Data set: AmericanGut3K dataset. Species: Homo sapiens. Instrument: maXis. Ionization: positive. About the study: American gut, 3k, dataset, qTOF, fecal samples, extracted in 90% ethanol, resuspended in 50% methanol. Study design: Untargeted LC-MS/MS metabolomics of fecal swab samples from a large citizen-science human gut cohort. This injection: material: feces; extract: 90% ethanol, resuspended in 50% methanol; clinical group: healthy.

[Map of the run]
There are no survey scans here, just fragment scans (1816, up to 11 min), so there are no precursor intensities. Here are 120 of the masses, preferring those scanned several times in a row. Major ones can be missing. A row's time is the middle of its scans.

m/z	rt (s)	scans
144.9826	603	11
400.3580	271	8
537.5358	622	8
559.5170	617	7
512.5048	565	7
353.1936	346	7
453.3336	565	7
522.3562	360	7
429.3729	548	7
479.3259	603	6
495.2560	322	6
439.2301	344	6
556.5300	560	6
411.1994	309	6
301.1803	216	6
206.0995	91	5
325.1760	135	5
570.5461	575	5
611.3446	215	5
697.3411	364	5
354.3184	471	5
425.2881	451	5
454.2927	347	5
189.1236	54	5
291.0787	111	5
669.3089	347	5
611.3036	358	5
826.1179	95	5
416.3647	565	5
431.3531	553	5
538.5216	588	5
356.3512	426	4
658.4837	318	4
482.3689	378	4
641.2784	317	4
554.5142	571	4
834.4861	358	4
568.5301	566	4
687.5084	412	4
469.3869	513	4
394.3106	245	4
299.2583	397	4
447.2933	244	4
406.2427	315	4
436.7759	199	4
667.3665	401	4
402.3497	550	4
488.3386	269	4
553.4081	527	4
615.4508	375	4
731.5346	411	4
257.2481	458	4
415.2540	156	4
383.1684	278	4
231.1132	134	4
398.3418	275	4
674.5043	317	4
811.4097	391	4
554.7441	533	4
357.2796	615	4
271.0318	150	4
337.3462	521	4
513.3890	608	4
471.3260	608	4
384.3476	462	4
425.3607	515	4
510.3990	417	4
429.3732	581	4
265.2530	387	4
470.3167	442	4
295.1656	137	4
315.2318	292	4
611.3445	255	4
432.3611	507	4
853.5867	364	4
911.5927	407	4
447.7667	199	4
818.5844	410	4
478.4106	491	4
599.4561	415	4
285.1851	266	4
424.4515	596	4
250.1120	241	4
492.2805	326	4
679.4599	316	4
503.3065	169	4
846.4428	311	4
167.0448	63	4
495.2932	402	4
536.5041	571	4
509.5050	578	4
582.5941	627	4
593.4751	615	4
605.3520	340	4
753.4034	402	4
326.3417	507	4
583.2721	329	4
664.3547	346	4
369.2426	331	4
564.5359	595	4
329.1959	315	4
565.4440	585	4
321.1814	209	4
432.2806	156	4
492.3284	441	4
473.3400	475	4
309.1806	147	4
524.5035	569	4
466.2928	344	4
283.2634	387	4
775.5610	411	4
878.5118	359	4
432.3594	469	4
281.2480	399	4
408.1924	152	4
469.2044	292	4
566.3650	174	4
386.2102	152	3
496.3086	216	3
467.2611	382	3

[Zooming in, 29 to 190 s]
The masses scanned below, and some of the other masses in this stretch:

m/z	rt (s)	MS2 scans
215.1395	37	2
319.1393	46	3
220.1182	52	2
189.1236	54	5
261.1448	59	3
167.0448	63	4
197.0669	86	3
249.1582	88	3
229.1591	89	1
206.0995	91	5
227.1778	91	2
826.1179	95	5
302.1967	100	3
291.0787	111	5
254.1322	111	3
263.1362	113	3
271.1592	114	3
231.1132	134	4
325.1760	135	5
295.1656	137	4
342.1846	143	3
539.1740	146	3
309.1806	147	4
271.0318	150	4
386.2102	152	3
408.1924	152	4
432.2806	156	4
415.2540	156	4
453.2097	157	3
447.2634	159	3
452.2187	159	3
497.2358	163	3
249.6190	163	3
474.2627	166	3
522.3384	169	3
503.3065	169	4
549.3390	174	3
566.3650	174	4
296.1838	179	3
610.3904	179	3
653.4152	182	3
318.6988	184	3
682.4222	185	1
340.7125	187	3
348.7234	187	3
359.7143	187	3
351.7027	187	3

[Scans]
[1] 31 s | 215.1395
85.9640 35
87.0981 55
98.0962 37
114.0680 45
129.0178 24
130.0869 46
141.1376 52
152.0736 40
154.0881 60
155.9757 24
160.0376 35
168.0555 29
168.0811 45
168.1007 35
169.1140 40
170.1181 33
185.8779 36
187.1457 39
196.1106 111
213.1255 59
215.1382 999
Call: Tentative composition C10H19N2O3+. A better scan would help confirm this.

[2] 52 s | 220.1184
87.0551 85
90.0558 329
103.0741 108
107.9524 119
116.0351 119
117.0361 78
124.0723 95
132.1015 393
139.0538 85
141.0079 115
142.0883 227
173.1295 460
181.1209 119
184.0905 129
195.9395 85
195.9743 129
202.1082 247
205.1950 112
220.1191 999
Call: The ion is C9H18NO5+.

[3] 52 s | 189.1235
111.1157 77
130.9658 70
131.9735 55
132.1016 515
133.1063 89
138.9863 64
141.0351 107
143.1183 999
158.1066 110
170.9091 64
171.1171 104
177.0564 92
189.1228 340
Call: C8H17N2O3+; most likely C8H16N2O3 as [M+H]+. No structure assigned. Estimated probability 0.93. Likely class: Carboxylic acids and derivatives. A better scan would help confirm this.
Annotated peaks:
  m/z 132.1016 C6H14NO2+
  m/z 143.1183 C7H15N2O+
  m/z 189.1228 C8H17N2O3+ precursor
Possible structures for C8H16N2O3 [M+H]+ (probability):
  Gly-Ile, CCC(C)C(NC(=O)CN)C(=O)O: 0.15
  not listed: 0.85

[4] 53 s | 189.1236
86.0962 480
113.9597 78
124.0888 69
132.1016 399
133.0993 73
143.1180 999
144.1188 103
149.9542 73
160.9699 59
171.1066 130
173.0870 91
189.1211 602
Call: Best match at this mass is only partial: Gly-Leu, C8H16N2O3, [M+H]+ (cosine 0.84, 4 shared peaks). Formula candidates: C8H17N2O3+, score 0.77. If right, neutral C8H16N2O3, [M+H]+. If C8H17N2O3+: assigned product ions: 143.1180 C7H15N2O+, 132.1016 C6H14NO2+, 86.0962 C5H12N+. Precursor loses CH2O2 to 143.1180.

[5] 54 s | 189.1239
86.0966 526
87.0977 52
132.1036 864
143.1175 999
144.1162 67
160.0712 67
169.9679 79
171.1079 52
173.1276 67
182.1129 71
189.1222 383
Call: C8H17N2O3+; most likely C8H16N2O3 as [M+H]+. No structure assigned. Estimated probability 0.93. Likely class: Carboxylic acids and derivatives. A better scan would help confirm this.
Annotated peaks:
  m/z 86.0966 C5H12N+
  m/z 143.1175 C7H15N2O+
  m/z 189.1222 C8H17N2O3+ precursor
Possible structures for C8H16N2O3 [M+H]+ (probability):
  Gly-Ile, CCC(C)C(NC(=O)CN)C(=O)O: 0.15
  not listed: 0.85

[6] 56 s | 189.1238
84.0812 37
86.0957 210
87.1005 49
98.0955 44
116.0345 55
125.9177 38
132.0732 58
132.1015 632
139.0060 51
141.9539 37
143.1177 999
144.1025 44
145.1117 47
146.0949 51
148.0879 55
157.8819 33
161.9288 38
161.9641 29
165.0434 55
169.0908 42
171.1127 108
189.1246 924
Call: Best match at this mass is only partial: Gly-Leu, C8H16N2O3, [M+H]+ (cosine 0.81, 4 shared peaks). Formula candidates: C8H17N2O3+, score 0.93. If right, neutral C8H16N2O3, [M+H]+. If C8H17N2O3+: fragments: 171.1127 C8H15N2O2+, 144.1025 C7H14NO2+, 143.1177 C7H15N2O+, 132.1015 C6H14NO2+, 116.0345 C4H6NO3+, 98.0955 C6H12N+, 86.0957 C5H12N+. Precursor loses H2O to 171.1127, CH2O2 to 143.1177.

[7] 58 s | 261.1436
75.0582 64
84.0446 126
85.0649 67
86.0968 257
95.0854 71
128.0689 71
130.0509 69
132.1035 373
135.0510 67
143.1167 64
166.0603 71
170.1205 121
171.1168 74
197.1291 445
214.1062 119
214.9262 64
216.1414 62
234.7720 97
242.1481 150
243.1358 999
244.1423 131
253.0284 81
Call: The ion is C11H21N2O5+. A better scan would help confirm this.

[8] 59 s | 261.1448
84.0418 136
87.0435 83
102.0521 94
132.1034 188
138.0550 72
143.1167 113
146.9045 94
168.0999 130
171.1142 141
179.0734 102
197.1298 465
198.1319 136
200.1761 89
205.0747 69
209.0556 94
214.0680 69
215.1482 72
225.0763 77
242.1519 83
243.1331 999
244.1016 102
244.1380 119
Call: The ion is C11H21N2O5+. A better scan would help confirm this.

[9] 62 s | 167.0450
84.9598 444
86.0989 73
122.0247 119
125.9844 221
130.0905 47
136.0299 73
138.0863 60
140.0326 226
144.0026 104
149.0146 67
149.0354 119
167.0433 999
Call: The ion is C7H7N2O3+. A better scan would help confirm this.

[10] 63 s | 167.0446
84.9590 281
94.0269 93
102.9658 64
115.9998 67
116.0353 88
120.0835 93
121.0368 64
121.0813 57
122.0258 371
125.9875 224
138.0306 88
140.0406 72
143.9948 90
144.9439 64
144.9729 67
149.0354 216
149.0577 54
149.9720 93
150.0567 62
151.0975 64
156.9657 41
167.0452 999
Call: The ion is C7H7N2O3+. A better scan would help confirm this.

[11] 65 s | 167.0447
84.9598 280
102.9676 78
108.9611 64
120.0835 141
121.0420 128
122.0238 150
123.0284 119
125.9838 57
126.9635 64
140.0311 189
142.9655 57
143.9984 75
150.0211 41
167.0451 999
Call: The ion is C7H7N2O3+. A better scan would help confirm this.

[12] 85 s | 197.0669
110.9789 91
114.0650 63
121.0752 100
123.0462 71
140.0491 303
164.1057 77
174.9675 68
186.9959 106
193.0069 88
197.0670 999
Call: Tentative composition C7H9N4O3+.

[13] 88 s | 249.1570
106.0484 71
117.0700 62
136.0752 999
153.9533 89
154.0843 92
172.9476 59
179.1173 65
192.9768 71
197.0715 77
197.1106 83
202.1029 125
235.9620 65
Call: Tentative composition C12H22N2NaO2+. Another ion of the same compound would help confirm this. Estimated probability 0.70.
Annotated peaks:
  m/z 117.0700 C9H9+
  m/z 136.0752 C8H10NO+
  m/z 154.0843 C6H13NNaO2+
  m/z 179.1173 C10H15N2O+

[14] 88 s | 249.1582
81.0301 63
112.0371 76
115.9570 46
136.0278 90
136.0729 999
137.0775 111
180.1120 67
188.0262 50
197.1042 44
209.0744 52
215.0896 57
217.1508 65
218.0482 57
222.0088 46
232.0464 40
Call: Tentative composition C12H22N2NaO2+. Another ion of the same compound would help confirm this. Estimated probability 0.62.
Annotated peaks:
  m/z 81.0301 C3H6NaO+
  m/z 112.0371 C3H7NNaO2+
  m/z 136.0729 C6H11NNaO+

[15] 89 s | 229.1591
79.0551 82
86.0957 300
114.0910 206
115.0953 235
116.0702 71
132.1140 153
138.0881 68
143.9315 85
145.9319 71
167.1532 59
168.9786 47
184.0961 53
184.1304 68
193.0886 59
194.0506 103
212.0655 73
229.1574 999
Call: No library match. Formula: undetermined. Low-mass fragments fit 79.0551 C6H7+.

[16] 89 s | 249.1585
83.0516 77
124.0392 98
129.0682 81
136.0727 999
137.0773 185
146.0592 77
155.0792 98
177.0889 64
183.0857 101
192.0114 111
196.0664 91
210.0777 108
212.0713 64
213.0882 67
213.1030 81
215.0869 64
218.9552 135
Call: Tentative composition C12H22N2NaO2+. Another ion of the same compound would help confirm this. Estimated probability 0.63.
Annotated peaks:
  m/z 124.0392 C6H6NO2+
  m/z 136.0727 C6H11NNaO+
  m/z 155.0792 C5H12N2NaO2+
  m/z 177.0889 C9H14NaO2+

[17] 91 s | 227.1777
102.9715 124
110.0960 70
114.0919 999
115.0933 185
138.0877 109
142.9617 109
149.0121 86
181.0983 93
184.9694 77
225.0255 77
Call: The ion at 114.0919 would be the monomer if this is a proton-bound dimer. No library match. Formula: undetermined. Low-mass fragments fit 114.0919 C6H12NO+.

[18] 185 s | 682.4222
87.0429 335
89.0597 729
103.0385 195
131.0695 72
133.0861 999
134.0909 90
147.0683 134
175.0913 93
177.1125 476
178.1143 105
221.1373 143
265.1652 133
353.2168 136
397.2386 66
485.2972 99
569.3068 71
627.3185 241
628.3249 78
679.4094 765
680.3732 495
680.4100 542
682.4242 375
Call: C29H64NO16+; most likely C29H60O16 as [M+NH4]+. No structure assigned. Estimated probability 0.82. Likely class: Organooxygen compounds.
Annotated peaks:
  m/z 87.0429 C4H7O2+
  m/z 89.0597 C4H9O2+
  m/z 103.0385 C4H7O3+
  m/z 131.0695 C6H11O3+
  m/z 133.0861 C6H13O3+
  m/z 177.1125 C8H17O4+
  m/z 221.1373 C10H21O5+
  m/z 265.1652 C12H25O6+
  m/z 353.2168 C16H33O8+
  m/z 682.4242 C29H64NO16+ precursor

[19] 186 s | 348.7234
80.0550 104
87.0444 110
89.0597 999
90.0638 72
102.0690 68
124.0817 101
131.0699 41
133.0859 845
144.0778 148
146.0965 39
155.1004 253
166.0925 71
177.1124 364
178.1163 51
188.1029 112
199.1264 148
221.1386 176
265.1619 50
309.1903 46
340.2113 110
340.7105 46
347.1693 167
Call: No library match. Formula: undetermined. Low-mass fragments fit 133.0859 C6H13O3+, 89.0597 C4H9O2+, 87.0444 C4H7O2+.

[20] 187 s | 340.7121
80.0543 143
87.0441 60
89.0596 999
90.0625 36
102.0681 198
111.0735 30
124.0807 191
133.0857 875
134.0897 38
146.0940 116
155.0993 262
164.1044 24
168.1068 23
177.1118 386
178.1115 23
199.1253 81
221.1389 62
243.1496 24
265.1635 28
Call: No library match. Formula: undetermined. Low-mass fragments fit 89.0596 C4H9O2+, 87.0441 C4H7O2+.

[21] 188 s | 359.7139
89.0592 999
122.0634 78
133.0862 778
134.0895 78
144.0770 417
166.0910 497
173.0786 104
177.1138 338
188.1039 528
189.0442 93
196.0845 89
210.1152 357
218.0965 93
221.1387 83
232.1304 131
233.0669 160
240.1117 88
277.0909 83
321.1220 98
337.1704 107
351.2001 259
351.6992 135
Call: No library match. Formula: undetermined. Low-mass fragments fit 133.0862 C6H13O3+, 89.0592 C4H9O2+.

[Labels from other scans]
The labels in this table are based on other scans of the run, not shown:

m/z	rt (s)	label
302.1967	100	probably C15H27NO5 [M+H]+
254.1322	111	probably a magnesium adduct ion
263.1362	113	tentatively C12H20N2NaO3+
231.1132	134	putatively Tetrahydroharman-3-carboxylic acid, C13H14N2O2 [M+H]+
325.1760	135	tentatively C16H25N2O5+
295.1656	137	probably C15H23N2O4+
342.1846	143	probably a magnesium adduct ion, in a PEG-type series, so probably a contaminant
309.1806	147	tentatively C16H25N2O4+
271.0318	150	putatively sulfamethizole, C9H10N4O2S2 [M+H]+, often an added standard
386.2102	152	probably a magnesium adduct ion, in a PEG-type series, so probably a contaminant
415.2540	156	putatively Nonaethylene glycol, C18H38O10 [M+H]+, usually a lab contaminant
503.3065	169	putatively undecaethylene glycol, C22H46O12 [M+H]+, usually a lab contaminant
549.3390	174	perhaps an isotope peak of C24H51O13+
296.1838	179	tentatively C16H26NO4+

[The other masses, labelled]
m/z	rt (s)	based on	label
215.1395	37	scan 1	tentatively C10H19N2O3+
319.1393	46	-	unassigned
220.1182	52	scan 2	probably C9H18NO5+
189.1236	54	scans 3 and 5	probably C8H16N2O3 [M+H]+
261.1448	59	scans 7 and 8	probably C11H21N2O5+
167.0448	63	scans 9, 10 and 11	probably C7H7N2O3+
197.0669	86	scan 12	tentatively C7H9N4O3+
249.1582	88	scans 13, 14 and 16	tentatively C12H22N2NaO2+
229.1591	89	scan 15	unassigned
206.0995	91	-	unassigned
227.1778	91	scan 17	unassigned
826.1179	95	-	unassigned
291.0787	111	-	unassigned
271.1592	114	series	probably a PEG-type polymer or detergent, one of a series with steps of C2H4O
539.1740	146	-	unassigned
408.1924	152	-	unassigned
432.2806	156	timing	probably [M+NH4]+ of the molecule that gives 415.2540 (putatively Nonaethylene glycol), usually a lab contaminant
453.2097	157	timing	probably [M+K]+ of the molecule that gives 415.2540 (putatively Nonaethylene glycol), usually a lab contaminant
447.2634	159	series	probably a PEG-type polymer or detergent, one of a series with steps of C2H4O
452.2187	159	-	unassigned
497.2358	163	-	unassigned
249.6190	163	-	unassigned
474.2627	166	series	probably a PEG-type polymer or detergent, one of a series with steps of C2H4O
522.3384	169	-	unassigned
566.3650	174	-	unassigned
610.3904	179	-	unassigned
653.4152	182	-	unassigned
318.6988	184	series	probably a PEG-type polymer or detergent, one of a series with steps of C2H4O
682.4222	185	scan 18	probably C29H60O16 [M+NH4]+
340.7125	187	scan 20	unassigned
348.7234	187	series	probably a PEG-type polymer or detergent, one of a series with steps of C2H4O
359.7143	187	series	probably a PEG-type polymer or detergent, one of a series with steps of C2H4O
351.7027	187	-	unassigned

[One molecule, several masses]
- At 156 s, 3 masses probably come from one molecule, putatively Nonaethylene glycol (C18H38O10), usually a lab contaminant: 415.2540 [M+H]+, 432.2806 [M+NH4]+ and 453.2097 [M+K]+.